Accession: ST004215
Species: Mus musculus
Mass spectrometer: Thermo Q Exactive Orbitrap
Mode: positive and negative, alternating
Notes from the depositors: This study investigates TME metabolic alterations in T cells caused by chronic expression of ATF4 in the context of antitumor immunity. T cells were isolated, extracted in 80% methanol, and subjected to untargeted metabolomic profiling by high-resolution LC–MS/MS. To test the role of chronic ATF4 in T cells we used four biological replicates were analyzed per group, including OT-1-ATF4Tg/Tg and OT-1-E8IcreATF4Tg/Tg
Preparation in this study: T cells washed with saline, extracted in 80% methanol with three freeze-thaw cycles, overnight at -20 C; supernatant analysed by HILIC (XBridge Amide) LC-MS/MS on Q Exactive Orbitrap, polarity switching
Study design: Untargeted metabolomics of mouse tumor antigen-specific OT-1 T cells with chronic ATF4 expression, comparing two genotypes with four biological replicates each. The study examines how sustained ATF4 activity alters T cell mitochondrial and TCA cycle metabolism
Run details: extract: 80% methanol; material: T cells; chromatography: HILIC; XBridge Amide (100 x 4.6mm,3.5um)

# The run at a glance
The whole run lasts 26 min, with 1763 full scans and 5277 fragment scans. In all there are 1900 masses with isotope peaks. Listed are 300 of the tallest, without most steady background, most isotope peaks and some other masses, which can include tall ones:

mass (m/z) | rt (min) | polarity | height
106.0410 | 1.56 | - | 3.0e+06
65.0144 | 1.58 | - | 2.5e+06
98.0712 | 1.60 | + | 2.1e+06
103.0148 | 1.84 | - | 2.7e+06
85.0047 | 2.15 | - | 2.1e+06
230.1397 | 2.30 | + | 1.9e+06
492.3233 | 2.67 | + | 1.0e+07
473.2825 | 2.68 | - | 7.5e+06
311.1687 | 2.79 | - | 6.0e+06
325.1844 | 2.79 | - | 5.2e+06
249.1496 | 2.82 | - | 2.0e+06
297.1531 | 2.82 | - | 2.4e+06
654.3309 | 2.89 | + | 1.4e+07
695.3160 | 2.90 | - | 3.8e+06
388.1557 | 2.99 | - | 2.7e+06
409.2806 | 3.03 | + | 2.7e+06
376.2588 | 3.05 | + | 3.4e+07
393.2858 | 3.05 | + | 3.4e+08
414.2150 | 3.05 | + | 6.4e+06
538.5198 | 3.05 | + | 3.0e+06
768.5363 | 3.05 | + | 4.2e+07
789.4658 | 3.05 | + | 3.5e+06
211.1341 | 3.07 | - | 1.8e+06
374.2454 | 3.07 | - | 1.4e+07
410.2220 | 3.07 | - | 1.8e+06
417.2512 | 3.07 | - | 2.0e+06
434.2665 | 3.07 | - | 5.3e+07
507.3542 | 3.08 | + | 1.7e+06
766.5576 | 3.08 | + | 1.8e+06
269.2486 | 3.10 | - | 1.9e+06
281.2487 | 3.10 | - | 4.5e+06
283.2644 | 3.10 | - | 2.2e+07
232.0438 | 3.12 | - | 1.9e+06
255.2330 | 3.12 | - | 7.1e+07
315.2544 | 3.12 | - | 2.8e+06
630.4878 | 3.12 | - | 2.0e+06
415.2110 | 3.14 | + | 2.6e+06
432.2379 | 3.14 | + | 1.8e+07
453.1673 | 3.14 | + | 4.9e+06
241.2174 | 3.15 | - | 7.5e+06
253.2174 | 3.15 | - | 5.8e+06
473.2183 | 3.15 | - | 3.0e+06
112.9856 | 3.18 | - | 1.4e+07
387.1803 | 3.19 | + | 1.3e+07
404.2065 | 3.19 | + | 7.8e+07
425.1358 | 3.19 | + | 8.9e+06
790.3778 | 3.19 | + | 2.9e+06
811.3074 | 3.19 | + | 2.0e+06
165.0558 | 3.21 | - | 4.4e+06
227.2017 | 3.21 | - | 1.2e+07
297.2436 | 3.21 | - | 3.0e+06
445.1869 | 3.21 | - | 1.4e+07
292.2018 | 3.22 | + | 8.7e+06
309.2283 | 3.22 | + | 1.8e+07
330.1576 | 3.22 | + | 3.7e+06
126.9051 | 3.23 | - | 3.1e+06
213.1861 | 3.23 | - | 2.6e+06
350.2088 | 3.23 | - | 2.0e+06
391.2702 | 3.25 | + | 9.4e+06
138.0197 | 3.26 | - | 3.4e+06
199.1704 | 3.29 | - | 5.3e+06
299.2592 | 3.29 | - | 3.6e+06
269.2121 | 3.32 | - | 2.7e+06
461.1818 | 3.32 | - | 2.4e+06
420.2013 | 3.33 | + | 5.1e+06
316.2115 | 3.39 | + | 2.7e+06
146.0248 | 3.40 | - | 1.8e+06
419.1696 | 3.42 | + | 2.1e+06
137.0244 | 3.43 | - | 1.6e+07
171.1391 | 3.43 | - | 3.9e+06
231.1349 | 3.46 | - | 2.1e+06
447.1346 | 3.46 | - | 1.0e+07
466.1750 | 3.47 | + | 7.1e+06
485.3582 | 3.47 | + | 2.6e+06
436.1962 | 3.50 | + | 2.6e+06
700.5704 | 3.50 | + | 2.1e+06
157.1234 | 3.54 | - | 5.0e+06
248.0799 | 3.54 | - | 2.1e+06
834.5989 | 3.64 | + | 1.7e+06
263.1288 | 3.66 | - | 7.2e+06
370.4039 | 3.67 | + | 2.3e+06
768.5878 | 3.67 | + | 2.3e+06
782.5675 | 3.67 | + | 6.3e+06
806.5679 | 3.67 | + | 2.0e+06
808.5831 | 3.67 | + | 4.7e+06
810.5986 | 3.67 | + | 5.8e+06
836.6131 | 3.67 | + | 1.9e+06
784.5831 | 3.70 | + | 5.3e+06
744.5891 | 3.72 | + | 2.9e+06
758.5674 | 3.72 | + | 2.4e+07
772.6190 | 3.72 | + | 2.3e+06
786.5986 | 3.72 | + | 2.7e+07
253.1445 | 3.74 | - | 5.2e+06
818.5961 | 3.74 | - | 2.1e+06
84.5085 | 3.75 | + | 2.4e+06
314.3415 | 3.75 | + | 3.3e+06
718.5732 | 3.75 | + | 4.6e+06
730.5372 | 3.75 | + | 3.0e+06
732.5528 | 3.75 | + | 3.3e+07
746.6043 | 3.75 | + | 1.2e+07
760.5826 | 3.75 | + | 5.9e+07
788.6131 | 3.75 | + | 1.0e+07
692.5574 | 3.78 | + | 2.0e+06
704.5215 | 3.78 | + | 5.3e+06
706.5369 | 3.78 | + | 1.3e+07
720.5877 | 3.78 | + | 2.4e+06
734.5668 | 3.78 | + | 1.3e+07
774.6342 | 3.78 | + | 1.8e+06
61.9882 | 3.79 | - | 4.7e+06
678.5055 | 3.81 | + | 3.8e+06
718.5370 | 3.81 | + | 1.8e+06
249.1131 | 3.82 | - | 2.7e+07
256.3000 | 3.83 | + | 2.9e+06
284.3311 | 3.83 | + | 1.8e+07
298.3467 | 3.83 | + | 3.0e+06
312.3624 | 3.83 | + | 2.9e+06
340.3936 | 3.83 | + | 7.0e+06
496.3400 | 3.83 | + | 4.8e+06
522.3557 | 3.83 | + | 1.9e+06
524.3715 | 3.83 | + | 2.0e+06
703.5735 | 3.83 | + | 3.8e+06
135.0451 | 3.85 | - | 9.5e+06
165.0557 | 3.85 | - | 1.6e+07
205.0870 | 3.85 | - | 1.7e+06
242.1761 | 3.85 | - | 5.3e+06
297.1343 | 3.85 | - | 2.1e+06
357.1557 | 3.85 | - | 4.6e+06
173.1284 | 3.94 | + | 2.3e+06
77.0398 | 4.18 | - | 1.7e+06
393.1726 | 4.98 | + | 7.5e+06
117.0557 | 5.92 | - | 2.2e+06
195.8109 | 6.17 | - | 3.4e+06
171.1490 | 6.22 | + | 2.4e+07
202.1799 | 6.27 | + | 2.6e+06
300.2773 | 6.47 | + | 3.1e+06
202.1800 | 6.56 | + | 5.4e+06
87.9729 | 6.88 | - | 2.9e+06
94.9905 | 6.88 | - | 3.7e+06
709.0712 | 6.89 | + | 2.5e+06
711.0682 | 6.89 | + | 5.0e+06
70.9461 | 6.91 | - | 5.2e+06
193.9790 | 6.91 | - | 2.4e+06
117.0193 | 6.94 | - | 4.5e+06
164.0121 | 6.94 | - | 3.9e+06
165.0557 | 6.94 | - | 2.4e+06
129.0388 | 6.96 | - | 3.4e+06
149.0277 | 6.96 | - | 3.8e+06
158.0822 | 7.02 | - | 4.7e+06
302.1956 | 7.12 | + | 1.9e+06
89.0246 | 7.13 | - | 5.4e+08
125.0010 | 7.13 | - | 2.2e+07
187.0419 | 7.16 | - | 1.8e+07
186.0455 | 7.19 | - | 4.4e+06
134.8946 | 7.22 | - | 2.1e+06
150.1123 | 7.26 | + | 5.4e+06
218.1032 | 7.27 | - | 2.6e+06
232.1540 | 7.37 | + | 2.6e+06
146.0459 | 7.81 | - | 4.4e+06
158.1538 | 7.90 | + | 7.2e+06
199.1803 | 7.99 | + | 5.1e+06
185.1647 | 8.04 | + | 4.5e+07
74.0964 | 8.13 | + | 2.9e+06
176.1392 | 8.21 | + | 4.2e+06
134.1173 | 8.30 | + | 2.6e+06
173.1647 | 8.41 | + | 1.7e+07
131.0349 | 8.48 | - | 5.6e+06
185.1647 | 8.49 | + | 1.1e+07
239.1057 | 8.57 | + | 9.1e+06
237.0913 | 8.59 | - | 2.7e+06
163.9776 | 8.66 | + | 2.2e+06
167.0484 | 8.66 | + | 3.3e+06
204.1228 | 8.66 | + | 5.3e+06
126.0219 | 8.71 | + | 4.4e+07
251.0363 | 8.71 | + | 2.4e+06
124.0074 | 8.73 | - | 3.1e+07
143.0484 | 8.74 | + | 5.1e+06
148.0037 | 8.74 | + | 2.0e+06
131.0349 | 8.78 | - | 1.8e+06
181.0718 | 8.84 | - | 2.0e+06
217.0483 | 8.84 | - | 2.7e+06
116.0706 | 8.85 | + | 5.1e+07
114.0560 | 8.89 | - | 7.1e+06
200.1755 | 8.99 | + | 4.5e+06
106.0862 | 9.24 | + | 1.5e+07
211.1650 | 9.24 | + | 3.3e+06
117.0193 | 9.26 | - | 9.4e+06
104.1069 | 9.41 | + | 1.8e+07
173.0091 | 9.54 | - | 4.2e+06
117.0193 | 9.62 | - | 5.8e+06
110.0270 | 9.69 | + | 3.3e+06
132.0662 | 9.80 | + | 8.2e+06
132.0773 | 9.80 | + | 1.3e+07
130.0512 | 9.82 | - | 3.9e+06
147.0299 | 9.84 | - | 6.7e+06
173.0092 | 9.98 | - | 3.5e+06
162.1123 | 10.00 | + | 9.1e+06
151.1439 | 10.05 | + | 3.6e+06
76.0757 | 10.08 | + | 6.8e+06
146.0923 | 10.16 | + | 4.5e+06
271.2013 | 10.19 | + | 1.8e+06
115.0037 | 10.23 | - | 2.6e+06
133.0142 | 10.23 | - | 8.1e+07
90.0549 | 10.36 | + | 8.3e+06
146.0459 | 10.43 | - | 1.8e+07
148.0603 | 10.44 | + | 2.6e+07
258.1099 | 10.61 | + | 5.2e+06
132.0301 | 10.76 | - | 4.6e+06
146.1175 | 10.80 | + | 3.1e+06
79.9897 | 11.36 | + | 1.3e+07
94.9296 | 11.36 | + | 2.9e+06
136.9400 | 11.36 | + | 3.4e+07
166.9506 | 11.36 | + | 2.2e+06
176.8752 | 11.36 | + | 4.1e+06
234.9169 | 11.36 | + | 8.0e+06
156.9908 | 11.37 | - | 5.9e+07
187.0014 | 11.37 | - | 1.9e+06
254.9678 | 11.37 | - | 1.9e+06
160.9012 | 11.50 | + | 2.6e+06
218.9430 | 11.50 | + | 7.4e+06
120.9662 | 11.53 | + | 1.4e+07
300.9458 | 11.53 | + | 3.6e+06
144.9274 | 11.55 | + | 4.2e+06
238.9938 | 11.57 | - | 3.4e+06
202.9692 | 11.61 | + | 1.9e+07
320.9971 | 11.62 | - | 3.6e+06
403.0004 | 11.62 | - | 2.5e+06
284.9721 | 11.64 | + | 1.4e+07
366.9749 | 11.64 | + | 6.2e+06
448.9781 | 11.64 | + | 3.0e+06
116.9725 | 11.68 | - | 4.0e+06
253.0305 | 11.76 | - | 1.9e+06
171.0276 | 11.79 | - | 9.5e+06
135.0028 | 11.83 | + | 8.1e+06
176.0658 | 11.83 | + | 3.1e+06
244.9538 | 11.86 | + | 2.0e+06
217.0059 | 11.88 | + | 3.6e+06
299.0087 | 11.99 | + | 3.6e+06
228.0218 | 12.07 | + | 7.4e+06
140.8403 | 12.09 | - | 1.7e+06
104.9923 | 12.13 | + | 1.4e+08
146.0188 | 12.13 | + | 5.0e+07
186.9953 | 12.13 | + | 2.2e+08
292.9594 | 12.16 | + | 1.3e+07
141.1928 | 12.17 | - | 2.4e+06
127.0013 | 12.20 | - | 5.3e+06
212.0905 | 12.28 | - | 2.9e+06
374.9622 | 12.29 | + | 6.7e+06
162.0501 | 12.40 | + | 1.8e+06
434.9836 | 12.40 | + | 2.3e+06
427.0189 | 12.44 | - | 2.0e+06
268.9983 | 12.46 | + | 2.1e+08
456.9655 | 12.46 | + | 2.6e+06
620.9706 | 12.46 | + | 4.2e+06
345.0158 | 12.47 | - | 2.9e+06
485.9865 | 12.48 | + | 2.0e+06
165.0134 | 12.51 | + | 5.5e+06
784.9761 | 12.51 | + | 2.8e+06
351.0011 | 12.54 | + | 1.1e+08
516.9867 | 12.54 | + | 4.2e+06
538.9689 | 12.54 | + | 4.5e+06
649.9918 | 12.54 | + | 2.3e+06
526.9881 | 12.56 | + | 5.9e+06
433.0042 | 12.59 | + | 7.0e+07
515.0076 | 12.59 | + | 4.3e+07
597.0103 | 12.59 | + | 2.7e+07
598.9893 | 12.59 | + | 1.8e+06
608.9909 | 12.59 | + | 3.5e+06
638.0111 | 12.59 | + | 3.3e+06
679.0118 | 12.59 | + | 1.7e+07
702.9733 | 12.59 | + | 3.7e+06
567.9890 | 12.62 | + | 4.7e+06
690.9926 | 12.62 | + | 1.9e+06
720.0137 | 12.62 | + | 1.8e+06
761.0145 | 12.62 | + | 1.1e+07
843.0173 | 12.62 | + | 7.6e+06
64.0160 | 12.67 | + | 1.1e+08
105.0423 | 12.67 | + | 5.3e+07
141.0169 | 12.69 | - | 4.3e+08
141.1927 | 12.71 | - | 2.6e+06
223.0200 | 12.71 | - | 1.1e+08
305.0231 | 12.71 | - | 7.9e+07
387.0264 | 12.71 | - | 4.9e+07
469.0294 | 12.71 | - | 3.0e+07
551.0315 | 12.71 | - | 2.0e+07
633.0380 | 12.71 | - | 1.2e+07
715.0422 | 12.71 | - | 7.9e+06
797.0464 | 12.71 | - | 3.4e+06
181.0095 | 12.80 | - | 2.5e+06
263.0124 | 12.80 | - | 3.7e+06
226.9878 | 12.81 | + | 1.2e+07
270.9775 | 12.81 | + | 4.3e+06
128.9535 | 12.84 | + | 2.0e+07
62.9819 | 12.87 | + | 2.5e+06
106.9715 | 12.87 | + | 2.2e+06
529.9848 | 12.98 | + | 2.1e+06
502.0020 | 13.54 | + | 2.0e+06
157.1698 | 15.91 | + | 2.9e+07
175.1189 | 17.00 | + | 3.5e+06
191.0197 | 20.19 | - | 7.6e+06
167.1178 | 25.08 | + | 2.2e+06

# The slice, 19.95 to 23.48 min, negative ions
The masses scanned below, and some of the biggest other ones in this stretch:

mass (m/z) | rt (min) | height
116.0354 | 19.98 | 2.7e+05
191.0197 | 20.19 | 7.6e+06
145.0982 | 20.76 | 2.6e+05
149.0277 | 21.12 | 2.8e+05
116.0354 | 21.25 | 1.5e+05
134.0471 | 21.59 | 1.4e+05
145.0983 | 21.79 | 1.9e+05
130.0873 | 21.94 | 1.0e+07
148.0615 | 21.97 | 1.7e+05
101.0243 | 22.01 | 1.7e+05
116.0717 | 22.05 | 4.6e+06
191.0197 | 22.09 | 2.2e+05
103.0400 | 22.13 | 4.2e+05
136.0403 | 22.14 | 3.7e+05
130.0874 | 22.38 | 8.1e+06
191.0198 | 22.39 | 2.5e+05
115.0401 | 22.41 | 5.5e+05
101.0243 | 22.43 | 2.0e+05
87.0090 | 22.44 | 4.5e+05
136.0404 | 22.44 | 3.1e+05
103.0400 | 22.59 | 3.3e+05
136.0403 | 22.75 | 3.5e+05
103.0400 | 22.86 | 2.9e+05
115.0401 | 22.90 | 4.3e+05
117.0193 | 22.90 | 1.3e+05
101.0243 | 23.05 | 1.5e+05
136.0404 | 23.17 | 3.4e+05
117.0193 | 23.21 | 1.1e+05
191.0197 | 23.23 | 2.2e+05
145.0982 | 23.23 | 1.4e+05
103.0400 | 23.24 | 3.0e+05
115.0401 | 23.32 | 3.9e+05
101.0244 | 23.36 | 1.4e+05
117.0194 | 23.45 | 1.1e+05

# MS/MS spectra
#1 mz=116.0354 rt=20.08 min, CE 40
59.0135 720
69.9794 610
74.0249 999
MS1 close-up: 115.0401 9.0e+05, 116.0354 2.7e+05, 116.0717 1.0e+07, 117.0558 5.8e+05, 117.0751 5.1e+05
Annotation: Likely formula C4H7NO3 ([M-H]-, ion C4H6NO3-). Confidence 0.77. The spectrum may be mixed.
Annotated peaks:
  m/z 59.0135 C2H3O2- (loss of C2H3NO)
  m/z 74.0249 C2H4NO2- (loss of C2H2O)

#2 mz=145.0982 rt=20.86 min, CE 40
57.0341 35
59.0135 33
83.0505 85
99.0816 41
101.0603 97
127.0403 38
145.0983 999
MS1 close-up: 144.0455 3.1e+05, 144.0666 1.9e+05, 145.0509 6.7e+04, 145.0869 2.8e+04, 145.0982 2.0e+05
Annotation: Likely formula C6H14N2O2 ([M-H]-, ion C6H13N2O2-). Confidence 0.86.
Annotated peaks:
  m/z 57.0341 C3H5O- (loss of C3H8N2O)
  m/z 59.0135 C2H3O2- (loss of C4H10N2)
  m/z 83.0505 C5H7O- (loss of CH6N2O)
  m/z 101.0603 C5H9O2- (loss of CH4N2)
  m/z 145.0983 C6H13N2O2- (precursor)

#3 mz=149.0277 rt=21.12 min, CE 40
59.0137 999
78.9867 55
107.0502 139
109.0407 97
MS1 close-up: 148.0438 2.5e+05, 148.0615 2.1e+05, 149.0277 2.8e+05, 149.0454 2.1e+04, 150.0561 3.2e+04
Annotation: The ion is C5H9O3S-. Confidence 0.99.
Annotated peaks:
  m/z 59.0137 C2H3O2- (loss of C3H6OS)
  m/z 78.9867 CH3O2S- (loss of C4H6O)

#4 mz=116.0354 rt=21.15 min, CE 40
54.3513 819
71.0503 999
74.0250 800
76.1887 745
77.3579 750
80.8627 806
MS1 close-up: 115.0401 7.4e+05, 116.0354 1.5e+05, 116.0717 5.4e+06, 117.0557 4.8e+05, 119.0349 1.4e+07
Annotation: The ion is C4H6NO3-. A better scan would help confirm this. The spectrum may be mixed.

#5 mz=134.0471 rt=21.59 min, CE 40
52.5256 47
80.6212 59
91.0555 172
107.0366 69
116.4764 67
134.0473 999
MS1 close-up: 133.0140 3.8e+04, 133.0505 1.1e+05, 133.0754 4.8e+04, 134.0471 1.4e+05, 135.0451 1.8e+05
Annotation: The ion is C5H4N5-.

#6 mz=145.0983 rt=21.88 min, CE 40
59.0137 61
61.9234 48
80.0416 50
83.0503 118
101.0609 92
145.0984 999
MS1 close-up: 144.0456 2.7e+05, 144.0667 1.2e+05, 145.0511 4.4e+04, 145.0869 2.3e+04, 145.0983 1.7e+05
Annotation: The ion is C6H13N2O2-. Confidence 0.94.
Annotated peaks:
  m/z 59.0137 C2H3O2- (loss of C4H10N2)
  m/z 83.0503 C5H7O- (loss of CH6N2O)
  m/z 101.0609 C5H9O2- (loss of CH4N2)
  m/z 145.0984 C6H13N2O2- (precursor)

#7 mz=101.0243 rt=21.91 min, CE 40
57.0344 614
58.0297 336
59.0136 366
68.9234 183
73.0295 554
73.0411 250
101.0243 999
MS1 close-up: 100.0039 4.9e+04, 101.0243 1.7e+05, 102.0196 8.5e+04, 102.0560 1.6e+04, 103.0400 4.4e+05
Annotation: The ion is C4H5O3-. Confidence 1.00.
Annotated peaks:
  m/z 57.0344 C3H5O- (loss of CO2)
  m/z 59.0136 C2H3O2- (loss of C2H2O)
  m/z 73.0295 C3H5O2- (loss of CO)
  m/z 101.0243 C4H5O3- (precursor)

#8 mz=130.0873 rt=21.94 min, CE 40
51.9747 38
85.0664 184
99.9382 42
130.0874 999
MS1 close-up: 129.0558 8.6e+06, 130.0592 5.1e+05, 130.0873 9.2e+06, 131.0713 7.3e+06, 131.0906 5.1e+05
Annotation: The ion is C6H12NO2-. Confidence 1.00.
Annotated peaks:
  m/z 85.0664 C5H9O- (loss of CH3NO)
  m/z 130.0874 C6H12NO2- (precursor)

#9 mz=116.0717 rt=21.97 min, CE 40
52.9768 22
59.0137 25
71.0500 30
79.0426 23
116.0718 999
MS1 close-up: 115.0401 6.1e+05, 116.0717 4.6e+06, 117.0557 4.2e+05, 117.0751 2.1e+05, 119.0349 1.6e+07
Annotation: The ion is C5H10NO2-. Confidence 0.98.
Annotated peaks:
  m/z 59.0137 C2H3O2- (loss of C3H7N)
  m/z 71.0500 C4H7O- (loss of CH3NO)
  m/z 79.0426 C5H5N-•
  m/z 116.0718 C5H10NO2- (precursor)

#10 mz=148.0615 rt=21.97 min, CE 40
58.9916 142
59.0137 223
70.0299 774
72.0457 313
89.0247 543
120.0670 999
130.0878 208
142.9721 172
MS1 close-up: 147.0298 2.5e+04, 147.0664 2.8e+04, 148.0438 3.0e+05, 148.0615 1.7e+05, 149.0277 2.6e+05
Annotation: The ion is C5H10NO4-. Confidence 0.99.
Annotated peaks:
  m/z 59.0137 C2H3O2- (loss of C3H7NO2)
  m/z 70.0299 C3H4NO- (loss of C2H6O3)
  m/z 72.0457 C3H6NO- (loss of C2H4O3)
  m/z 89.0247 C3H5O3- (loss of C2H5NO)
  m/z 120.0670 C4H10NO3- (loss of CO)

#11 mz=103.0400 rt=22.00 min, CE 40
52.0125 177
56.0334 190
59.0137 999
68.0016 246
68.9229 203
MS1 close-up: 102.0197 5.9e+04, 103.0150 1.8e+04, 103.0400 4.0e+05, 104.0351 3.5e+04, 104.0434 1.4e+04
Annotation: The ion is C4H7O3-. Confidence 1.00.
Annotated peaks:
  m/z 59.0137 C2H3O2- (loss of C2H4O)

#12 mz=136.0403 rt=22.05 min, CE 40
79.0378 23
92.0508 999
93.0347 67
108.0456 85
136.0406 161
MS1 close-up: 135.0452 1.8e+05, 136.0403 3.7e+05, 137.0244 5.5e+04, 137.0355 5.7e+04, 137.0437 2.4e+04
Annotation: Likely formula C7H7NO2 ([M-H]-, ion C7H6NO2-). Confidence 0.98.
Annotated peaks:
  m/z 92.0508 C6H6N- (loss of CO2)
  m/z 93.0347 C6H5O- (loss of HNCO)
  m/z 108.0456 C6H6NO- (loss of CO)
  m/z 136.0406 C7H6NO2- (precursor)
Structure candidates for C7H7NO2 [M-H]-, most likely first:
  2-Aminobenzoic acid, Nc1ccccc1C(=O)O 0.05
  N-hydroxy-N-phenylformamide, O=CN(O)c1ccccc1 0.03
  4-aminobenzoic acid, Nc1ccc(C(=O)O)cc1 0.03
  other 0.89

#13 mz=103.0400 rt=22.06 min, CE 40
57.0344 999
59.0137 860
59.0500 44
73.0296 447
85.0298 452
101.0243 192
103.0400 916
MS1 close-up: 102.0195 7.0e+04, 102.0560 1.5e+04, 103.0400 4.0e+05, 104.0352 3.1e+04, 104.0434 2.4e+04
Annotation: The ion is C4H7O3-. Confidence 1.00.
Annotated peaks:
  m/z 57.0344 C3H5O- (loss of CH2O2)
  m/z 59.0137 C2H3O2- (loss of C2H4O)
  m/z 59.0500 C3H7O- (loss of CO2)
  m/z 73.0296 C3H5O2- (loss of CH2O)
  m/z 85.0298 C4H5O2- (loss of H2O)
  m/z 103.0400 C4H7O3- (precursor)

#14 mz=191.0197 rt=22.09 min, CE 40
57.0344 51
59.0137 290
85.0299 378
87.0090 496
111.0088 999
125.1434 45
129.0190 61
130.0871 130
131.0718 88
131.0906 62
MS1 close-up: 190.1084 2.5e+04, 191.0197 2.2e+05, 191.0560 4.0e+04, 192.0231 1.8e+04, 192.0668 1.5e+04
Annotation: Level 2: Citric acid | C6H8O7 | [M-H]- | O=C(O)CC(O)(CC(=O)O)C(=O)O No standard was run, so an isomer is possible. Compound class: Organic acids and derivatives > Carboxylic acids and derivatives.
Annotated peaks:
  m/z 57.0344 C3H5O- (loss of C3H2O6)
  m/z 59.0137 C2H3O2- acetate or sugar cross-ring ion
  m/z 85.0299 C4H5O2- (loss of C2H2O5)
  m/z 87.0090 C3H3O3- (loss of C3H4O4)
  m/z 111.0088 C5H3O3- (loss of CH4O4)
  m/z 129.0190 C5H5O4- (loss of CH2O3)

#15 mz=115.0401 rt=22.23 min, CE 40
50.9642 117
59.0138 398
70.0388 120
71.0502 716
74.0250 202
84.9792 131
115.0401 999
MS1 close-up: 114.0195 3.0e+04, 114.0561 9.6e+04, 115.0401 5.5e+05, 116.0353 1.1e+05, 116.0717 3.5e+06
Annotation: Likely formula C5H8O3 ([M-H]-, ion C5H7O3-). Confidence 0.97.
Annotated peaks:
  m/z 59.0138 C2H3O2- (loss of C3H4O)
  m/z 71.0502 C4H7O- (loss of CO2)
  m/z 115.0401 C5H7O3- (precursor)
Structure candidates for C5H8O3 [M-H]-, most likely first:
  5-oxopentanoate, O=CCCCC(=O)O 0.28
  3-hydroxypent-3-enoic acid, CC=C(O)CC(=O)O 0.09
  4-hydroxypent-2-enoic acid, CC(O)C=CC(=O)O 0.03
  other 0.60

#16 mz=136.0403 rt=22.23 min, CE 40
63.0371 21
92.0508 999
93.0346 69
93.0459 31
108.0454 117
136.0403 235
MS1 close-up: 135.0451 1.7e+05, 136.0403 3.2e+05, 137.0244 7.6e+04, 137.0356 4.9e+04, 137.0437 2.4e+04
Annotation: Likely formula C7H7NO2 ([M-H]-, ion C7H6NO2-). Confidence 0.98.
Annotated peaks:
  m/z 92.0508 C6H6N- (loss of CO2)
  m/z 93.0346 C6H5O- (loss of HNCO)
  m/z 108.0454 C6H6NO- (loss of CO)
  m/z 136.0403 C7H6NO2- (precursor)
Structure candidates for C7H7NO2 [M-H]-, most likely first:
  2-Aminobenzoic acid, Nc1ccccc1C(=O)O 0.05
  N-hydroxy-N-phenylformamide, O=CN(O)c1ccccc1 0.03
  4-aminobenzoic acid, Nc1ccc(C(=O)O)cc1 0.03
  other 0.89

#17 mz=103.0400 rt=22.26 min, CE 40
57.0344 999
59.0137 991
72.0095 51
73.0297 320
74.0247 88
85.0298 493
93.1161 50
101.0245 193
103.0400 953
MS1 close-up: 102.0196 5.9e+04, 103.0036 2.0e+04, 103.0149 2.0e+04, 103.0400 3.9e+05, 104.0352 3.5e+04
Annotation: The ion is C4H7O3-. Confidence 1.00.
Annotated peaks:
  m/z 57.0344 C3H5O- (loss of CH2O2)
  m/z 59.0137 C2H3O2- (loss of C2H4O)
  m/z 73.0297 C3H5O2- (loss of CH2O)
  m/z 85.0298 C4H5O2- (loss of H2O)
  m/z 103.0400 C4H7O3- (precursor)

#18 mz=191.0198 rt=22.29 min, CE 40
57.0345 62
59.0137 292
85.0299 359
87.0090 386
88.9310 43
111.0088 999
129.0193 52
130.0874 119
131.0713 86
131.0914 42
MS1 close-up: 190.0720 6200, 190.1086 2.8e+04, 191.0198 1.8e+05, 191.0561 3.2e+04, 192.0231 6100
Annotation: [M-H]- of Citric acid (C6H8O7); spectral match. O=C(O)CC(O)(CC(=O)O)C(=O)O. (Carboxylic acids and derivatives).
Annotated peaks:
  m/z 57.0345 C3H5O- (loss of C3H2O6)
  m/z 59.0137 C2H3O2- acetate or sugar cross-ring ion
  m/z 85.0299 C4H5O2- (loss of C2H2O5)
  m/z 87.0090 C3H3O3- (loss of C3H4O4)
  m/z 111.0088 C5H3O3- (loss of CH4O4)
  m/z 129.0193 C5H5O4- (loss of CH2O3)

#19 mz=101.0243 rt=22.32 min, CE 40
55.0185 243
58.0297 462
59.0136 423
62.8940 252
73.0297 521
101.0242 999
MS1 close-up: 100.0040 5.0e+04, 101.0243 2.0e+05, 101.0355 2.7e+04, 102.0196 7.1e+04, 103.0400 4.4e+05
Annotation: The ion is C4H5O3-. Confidence 0.99.
Annotated peaks:
  m/z 55.0185 C3H3O- (loss of CH2O2)
  m/z 59.0136 C2H3O2- (loss of C2H2O)
  m/z 73.0297 C3H5O2- (loss of CO)
  m/z 101.0242 C4H5O3- (precursor)

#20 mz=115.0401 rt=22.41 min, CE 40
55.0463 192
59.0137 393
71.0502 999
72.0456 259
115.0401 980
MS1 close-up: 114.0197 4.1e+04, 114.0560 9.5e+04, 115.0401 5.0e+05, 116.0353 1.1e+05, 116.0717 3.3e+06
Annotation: Likely formula C5H8O3 ([M-H]-, ion C5H7O3-). Confidence 0.93.
Annotated peaks:
  m/z 59.0137 C2H3O2- (loss of C3H4O)
  m/z 71.0502 C4H7O- (loss of CO2)
  m/z 115.0401 C5H7O3- (precursor)
Structure candidates for C5H8O3 [M-H]-, most likely first:
  5-oxopentanoate, O=CCCCC(=O)O 0.34
  3-Oxopentanoic acid, CCC(=O)CC(=O)O 0.10
  4-hydroxypent-2-enoic acid, CC(O)C=CC(=O)O 0.07
  other 0.49

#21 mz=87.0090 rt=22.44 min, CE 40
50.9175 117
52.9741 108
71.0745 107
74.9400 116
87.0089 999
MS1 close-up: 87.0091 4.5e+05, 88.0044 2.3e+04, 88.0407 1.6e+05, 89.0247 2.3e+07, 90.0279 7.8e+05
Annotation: Reads as inorganic or metal-containing ion. Confidence 0.65.

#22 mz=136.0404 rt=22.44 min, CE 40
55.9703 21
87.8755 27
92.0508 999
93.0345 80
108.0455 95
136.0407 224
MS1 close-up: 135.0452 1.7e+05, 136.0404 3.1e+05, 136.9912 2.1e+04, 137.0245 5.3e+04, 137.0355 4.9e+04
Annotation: Likely formula C7H7NO2 ([M-H]-, ion C7H6NO2-). Confidence 0.98.
Annotated peaks:
  m/z 92.0508 C6H6N- (loss of CO2)
  m/z 93.0345 C6H5O- (loss of HNCO)
  m/z 108.0455 C6H6NO- (loss of CO)
  m/z 136.0407 C7H6NO2- (precursor)
Structure candidates for C7H7NO2 [M-H]-, most likely first:
  2-Aminobenzoic acid, Nc1ccccc1C(=O)O 0.05
  N-hydroxy-N-phenylformamide, O=CN(O)c1ccccc1 0.03
  4-aminobenzoic acid, Nc1ccc(C(=O)O)cc1 0.03
  other 0.89

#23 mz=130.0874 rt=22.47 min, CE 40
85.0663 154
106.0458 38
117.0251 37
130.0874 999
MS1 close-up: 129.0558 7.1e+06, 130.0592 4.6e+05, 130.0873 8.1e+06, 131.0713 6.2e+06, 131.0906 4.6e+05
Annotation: The ion is C6H12NO2-. Confidence 0.95.
Annotated peaks:
  m/z 85.0663 C5H9O- (loss of CH3NO)
  m/z 130.0874 C6H12NO2- (precursor)

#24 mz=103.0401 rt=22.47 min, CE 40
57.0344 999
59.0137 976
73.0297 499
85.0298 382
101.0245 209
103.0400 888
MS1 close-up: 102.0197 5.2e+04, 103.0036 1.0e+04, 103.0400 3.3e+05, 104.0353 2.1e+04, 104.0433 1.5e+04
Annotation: The ion is C4H7O3-. Confidence 1.00.
Annotated peaks:
  m/z 57.0344 C3H5O- (loss of CH2O2)
  m/z 59.0137 C2H3O2- (loss of C2H4O)
  m/z 73.0297 C3H5O2- (loss of CH2O)
  m/z 85.0298 C4H5O2- (loss of H2O)
  m/z 103.0400 C4H7O3- (precursor)

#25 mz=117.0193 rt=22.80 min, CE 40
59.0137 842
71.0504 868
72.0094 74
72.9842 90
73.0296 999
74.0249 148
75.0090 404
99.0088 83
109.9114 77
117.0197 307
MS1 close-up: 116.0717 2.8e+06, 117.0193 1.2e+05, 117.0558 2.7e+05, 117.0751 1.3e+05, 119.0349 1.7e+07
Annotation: The ion is C4H5O4-. Confidence 1.00.
Annotated peaks:
  m/z 59.0137 C2H3O2- (loss of C2H2O2)
  m/z 73.0296 C3H5O2- (loss of CO2)
  m/z 75.0090 C2H3O3- (loss of C2H2O)
  m/z 99.0088 C4H3O3- (loss of H2O)
  m/z 117.0197 C4H5O4- (precursor)

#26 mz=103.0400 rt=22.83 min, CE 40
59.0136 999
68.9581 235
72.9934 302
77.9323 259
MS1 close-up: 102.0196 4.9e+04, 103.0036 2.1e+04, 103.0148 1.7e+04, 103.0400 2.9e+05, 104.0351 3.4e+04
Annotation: The ion is C4H7O3-. Confidence 1.00.
Annotated peaks:
  m/z 59.0136 C2H3O2- (loss of C2H4O)
  m/z 72.9934 C2HO3- (loss of C2H6)

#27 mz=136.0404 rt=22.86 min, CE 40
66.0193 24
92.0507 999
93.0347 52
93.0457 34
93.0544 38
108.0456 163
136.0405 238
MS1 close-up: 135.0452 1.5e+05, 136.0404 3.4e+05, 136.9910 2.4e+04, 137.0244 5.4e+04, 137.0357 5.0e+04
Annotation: Likely formula C7H7NO2 ([M-H]-, ion C7H6NO2-). Confidence 0.98.
Annotated peaks:
  m/z 92.0507 C6H6N- (loss of CO2)
  m/z 93.0347 C6H5O- (loss of HNCO)
  m/z 108.0456 C6H6NO- (loss of CO)
  m/z 136.0405 C7H6NO2- (precursor)
Structure candidates for C7H7NO2 [M-H]-, most likely first:
  2-Aminobenzoic acid, Nc1ccccc1C(=O)O 0.05
  N-hydroxy-N-phenylformamide, O=CN(O)c1ccccc1 0.03
  4-aminobenzoic acid, Nc1ccc(C(=O)O)cc1 0.03
  other 0.89

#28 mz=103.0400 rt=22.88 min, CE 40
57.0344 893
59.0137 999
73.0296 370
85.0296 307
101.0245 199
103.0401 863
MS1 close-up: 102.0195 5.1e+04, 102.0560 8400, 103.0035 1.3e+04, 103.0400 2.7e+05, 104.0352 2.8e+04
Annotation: The ion is C4H7O3-. Confidence 1.00.
Annotated peaks:
  m/z 57.0344 C3H5O- (loss of CH2O2)
  m/z 59.0137 C2H3O2- (loss of C2H4O)
  m/z 73.0296 C3H5O2- (loss of CH2O)
  m/z 85.0296 C4H5O2- (loss of H2O)
  m/z 103.0401 C4H7O3- (precursor)

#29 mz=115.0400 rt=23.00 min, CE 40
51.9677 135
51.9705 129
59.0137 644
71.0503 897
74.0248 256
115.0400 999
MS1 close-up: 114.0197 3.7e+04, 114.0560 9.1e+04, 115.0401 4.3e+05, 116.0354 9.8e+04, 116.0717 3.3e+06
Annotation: Likely formula C5H8O3 ([M-H]-, ion C5H7O3-). Confidence 0.99.
Annotated peaks:
  m/z 59.0137 C2H3O2- (loss of C3H4O)
  m/z 71.0503 C4H7O- (loss of CO2)
  m/z 115.0400 C5H7O3- (precursor)
Structure candidates for C5H8O3 [M-H]-, most likely first:
  5-oxopentanoate, O=CCCCC(=O)O 0.28
  3-hydroxypent-3-enoic acid, CC=C(O)CC(=O)O 0.09
  4-hydroxypent-2-enoic acid, CC(O)C=CC(=O)O 0.03
  other 0.60

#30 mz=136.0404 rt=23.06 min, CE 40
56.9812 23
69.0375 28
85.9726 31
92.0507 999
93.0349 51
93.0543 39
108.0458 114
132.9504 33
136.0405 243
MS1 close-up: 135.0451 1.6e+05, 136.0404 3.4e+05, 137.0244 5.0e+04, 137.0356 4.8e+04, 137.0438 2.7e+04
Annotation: Likely formula C7H7NO2 ([M-H]-, ion C7H6NO2-). Confidence 0.97.
Annotated peaks:
  m/z 92.0507 C6H6N- (loss of CO2)
  m/z 93.0349 C6H5O- (loss of HNCO)
  m/z 108.0458 C6H6NO- (loss of CO)
  m/z 136.0405 C7H6NO2- (precursor)
Structure candidates for C7H7NO2 [M-H]-, most likely first:
  2-Aminobenzoic acid, Nc1ccccc1C(=O)O 0.05
  N-hydroxy-N-phenylformamide, O=CN(O)c1ccccc1 0.03
  4-aminobenzoic acid, Nc1ccc(C(=O)O)cc1 0.03
  other 0.89

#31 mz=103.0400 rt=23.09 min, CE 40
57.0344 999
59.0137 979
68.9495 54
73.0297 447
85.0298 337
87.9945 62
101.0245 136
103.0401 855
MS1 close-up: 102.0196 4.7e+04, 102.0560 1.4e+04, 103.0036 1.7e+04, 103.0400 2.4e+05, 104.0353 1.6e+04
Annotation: The ion is C4H7O3-. Confidence 1.00.
Annotated peaks:
  m/z 57.0344 C3H5O- (loss of CH2O2)
  m/z 59.0137 C2H3O2- (loss of C2H4O)
  m/z 73.0297 C3H5O2- (loss of CH2O)
  m/z 85.0298 C4H5O2- (loss of H2O)
  m/z 103.0401 C4H7O3- (precursor)

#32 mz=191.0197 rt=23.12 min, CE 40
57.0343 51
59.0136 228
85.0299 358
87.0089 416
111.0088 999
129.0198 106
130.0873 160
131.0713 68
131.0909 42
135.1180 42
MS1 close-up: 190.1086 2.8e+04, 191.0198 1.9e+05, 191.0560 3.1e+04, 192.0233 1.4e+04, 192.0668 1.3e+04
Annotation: [M-H]-, C6H8O7, O=C(O)CC(O)(CC(=O)O)C(=O)O, Citric acid [level 2]. Belongs to Organic acids and derivatives > Carboxylic acids and derivatives.
Annotated peaks:
  m/z 57.0343 C3H5O- (loss of C3H2O6)
  m/z 59.0136 C2H3O2- acetate or sugar cross-ring ion
  m/z 85.0299 C4H5O2- (loss of C2H2O5)
  m/z 87.0089 C3H3O3- (loss of C3H4O4)
  m/z 111.0088 C5H3O3- (loss of CH4O4)
  m/z 129.0198 C5H5O4- (loss of CH2O3)

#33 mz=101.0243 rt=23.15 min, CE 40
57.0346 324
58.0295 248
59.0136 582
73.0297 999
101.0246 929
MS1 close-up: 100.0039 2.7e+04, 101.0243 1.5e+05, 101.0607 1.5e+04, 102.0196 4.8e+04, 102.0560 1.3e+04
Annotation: The ion is C4H5O3-. Confidence 1.00.
Annotated peaks:
  m/z 57.0346 C3H5O- (loss of CO2)
  m/z 59.0136 C2H3O2- (loss of C2H2O)
  m/z 73.0297 C3H5O2- (loss of CO)
  m/z 101.0246 C4H5O3- (precursor)

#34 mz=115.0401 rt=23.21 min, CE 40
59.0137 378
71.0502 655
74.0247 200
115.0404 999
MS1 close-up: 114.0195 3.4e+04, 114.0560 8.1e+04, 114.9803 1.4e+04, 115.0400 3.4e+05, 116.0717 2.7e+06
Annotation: Likely formula C5H8O3 ([M-H]-, ion C5H7O3-). Confidence 0.99.
Annotated peaks:
  m/z 59.0137 C2H3O2- (loss of C3H4O)
  m/z 71.0502 C4H7O- (loss of CO2)
  m/z 115.0404 C5H7O3- (precursor)
Structure candidates for C5H8O3 [M-H]-, most likely first:
  5-oxopentanoate, O=CCCCC(=O)O 0.28
  3-hydroxypent-3-enoic acid, CC=C(O)CC(=O)O 0.09
  4-hydroxypent-2-enoic acid, CC(O)C=CC(=O)O 0.03
  other 0.60

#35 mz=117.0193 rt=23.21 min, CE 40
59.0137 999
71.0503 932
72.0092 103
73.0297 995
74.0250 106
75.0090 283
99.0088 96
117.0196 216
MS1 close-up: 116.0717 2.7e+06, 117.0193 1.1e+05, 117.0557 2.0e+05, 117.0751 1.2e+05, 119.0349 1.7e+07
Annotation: The ion is C4H5O4-. Confidence 1.00.
Annotated peaks:
  m/z 59.0137 C2H3O2- (loss of C2H2O2)
  m/z 73.0297 C3H5O2- (loss of CO2)
  m/z 75.0090 C2H3O3- (loss of C2H2O)
  m/z 99.0088 C4H3O3- (loss of H2O)
  m/z 117.0196 C4H5O4- (precursor)

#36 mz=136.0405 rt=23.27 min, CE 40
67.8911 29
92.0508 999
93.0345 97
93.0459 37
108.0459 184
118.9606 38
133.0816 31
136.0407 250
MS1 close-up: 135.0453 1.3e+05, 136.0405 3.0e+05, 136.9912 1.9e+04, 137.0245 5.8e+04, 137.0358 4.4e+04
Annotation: Likely formula C7H7NO2 ([M-H]-, ion C7H6NO2-). Confidence 0.98.
Annotated peaks:
  m/z 92.0508 C6H6N- (loss of CO2)
  m/z 93.0345 C6H5O- (loss of HNCO)
  m/z 108.0459 C6H6NO- (loss of CO)
  m/z 136.0407 C7H6NO2- (precursor)
Structure candidates for C7H7NO2 [M-H]-, most likely first:
  2-Aminobenzoic acid, Nc1ccccc1C(=O)O 0.05
  N-hydroxy-N-phenylformamide, O=CN(O)c1ccccc1 0.03
  4-aminobenzoic acid, Nc1ccc(C(=O)O)cc1 0.03
  other 0.89

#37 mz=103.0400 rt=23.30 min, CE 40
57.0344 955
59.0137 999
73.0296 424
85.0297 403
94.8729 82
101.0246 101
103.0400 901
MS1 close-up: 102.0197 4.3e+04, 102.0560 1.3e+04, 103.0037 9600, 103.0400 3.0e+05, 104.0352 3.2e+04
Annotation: The ion is C4H7O3-. Confidence 1.00.
Annotated peaks:
  m/z 57.0344 C3H5O- (loss of CH2O2)
  m/z 59.0137 C2H3O2- (loss of C2H4O)
  m/z 73.0296 C3H5O2- (loss of CH2O)
  m/z 85.0297 C4H5O2- (loss of H2O)
  m/z 103.0400 C4H7O3- (precursor)

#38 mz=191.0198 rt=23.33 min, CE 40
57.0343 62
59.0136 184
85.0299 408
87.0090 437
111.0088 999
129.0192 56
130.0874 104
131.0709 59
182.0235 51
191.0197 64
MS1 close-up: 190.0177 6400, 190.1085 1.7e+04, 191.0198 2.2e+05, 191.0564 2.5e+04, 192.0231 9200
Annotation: [M-H]-, C6H8O7, O=C(O)CC(O)(CC(=O)O)C(=O)O, Citric acid [level 2]. (Carboxylic acids and derivatives).
Annotated peaks:
  m/z 57.0343 C3H5O- (loss of C3H2O6)
  m/z 59.0136 C2H3O2- acetate or sugar cross-ring ion
  m/z 85.0299 C4H5O2- (loss of C2H2O5)
  m/z 87.0090 C3H3O3- (loss of C3H4O4)
  m/z 111.0088 C5H3O3- (loss of CH4O4)
  m/z 129.0192 C5H5O4- (loss of CH2O3)
  m/z 191.0197 C6H7O7- (precursor)

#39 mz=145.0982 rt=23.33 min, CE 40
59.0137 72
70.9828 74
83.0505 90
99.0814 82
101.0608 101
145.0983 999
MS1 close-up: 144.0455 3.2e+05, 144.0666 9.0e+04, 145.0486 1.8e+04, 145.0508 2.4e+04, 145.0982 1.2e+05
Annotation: The ion is C6H13N2O2-. Confidence 0.99.
Annotated peaks:
  m/z 59.0137 C2H3O2- (loss of C4H10N2)
  m/z 83.0505 C5H7O- (loss of CH6N2O)
  m/z 101.0608 C5H9O2- (loss of CH4N2)
  m/z 145.0983 C6H13N2O2- (precursor)

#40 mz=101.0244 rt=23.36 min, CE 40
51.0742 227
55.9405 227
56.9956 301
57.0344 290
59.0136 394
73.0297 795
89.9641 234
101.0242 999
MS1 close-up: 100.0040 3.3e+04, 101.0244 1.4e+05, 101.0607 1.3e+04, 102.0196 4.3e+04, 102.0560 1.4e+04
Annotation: The ion is C4H5O3-. Confidence 1.00.
Annotated peaks:
  m/z 57.0344 C3H5O- (loss of CO2)
  m/z 59.0136 C2H3O2- (loss of C2H2O)
  m/z 73.0297 C3H5O2- (loss of CO)
  m/z 101.0242 C4H5O3- (precursor)

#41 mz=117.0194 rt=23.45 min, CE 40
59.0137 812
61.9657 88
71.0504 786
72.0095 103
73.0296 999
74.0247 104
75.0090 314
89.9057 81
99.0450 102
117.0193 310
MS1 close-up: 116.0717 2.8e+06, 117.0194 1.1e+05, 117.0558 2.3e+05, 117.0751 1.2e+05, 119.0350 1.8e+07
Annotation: The ion is C4H5O4-. Confidence 1.00.
Annotated peaks:
  m/z 59.0137 C2H3O2- (loss of C2H2O2)
  m/z 73.0296 C3H5O2- (loss of CO2)
  m/z 75.0090 C2H3O3- (loss of C2H2O)
  m/z 117.0193 C4H5O4- (precursor)

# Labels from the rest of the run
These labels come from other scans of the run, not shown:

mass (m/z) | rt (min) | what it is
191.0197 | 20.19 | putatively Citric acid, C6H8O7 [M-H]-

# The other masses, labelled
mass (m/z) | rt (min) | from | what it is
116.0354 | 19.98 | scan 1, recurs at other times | probably C4H7NO3 [M-H]- (the spectrum may be mixed) (perhaps background, or a peak's tail)
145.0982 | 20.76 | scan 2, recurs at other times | probably C6H14N2O2 [M-H]- (perhaps background, or a peak's tail)
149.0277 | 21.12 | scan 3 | C5H9O3S-
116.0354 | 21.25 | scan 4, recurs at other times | probably C4H6NO3- (the spectrum may be mixed) (perhaps background, or a peak's tail)
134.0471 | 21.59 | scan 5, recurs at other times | probably C5H4N5- (perhaps background, or a peak's tail)
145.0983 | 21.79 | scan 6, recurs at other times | C6H13N2O2- (perhaps background, or a peak's tail)
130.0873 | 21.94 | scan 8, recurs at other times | C6H12NO2- (perhaps background, or a peak's tail)
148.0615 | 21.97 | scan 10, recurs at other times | C5H10NO4- (perhaps background, or a peak's tail)
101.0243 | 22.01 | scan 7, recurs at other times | C4H5O3- (perhaps background, or a peak's tail)
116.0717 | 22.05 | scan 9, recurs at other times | C5H10NO2- (perhaps background, or a peak's tail)
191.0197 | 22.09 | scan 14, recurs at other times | putatively Citric acid, C6H8O7 [M-H]- (perhaps background, or a peak's tail)
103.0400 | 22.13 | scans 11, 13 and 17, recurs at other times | C4H7O3- (perhaps background, or a peak's tail)
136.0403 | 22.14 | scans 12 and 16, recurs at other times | probably C7H7NO2 [M-H]- (perhaps background, or a peak's tail)
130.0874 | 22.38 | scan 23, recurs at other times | C6H12NO2- (perhaps background, or a peak's tail)
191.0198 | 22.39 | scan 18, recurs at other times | putatively Citric acid, C6H8O7 [M-H]- (perhaps background, or a peak's tail)
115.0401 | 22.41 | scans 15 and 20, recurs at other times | probably C5H8O3 [M-H]- (perhaps background, or a peak's tail)
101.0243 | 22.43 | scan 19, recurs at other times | C4H5O3- (perhaps background, or a peak's tail)
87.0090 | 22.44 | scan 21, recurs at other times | probably an inorganic or metal-containing ion (perhaps background, or a peak's tail)
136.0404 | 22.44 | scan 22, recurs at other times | probably C7H7NO2 [M-H]- (perhaps background, or a peak's tail)
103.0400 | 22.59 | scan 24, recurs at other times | C4H7O3- (perhaps background, or a peak's tail)
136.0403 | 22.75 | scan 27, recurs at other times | probably C7H7NO2 [M-H]- (perhaps background, or a peak's tail)
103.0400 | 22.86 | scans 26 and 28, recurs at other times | C4H7O3- (perhaps background, or a peak's tail)
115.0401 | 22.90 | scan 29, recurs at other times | probably C5H8O3 [M-H]- (perhaps background, or a peak's tail)
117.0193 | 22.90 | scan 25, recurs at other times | C4H5O4- (perhaps background, or a peak's tail)
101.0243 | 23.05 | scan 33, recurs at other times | C4H5O3- (perhaps background, or a peak's tail)
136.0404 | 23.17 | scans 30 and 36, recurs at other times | probably C7H7NO2 [M-H]- (perhaps background, or a peak's tail)
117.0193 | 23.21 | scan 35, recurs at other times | C4H5O4- (perhaps background, or a peak's tail)
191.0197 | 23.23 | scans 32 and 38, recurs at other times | putatively Citric acid, C6H8O7 [M-H]- (perhaps background, or a peak's tail)
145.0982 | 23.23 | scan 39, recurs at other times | C6H13N2O2- (perhaps background, or a peak's tail)
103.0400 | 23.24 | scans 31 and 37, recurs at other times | C4H7O3- (perhaps background, or a peak's tail)
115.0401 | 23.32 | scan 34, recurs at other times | probably C5H8O3 [M-H]- (perhaps background, or a peak's tail)
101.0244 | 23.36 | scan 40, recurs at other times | C4H5O3- (perhaps background, or a peak's tail)
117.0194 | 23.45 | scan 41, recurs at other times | C4H5O4- (perhaps background, or a peak's tail)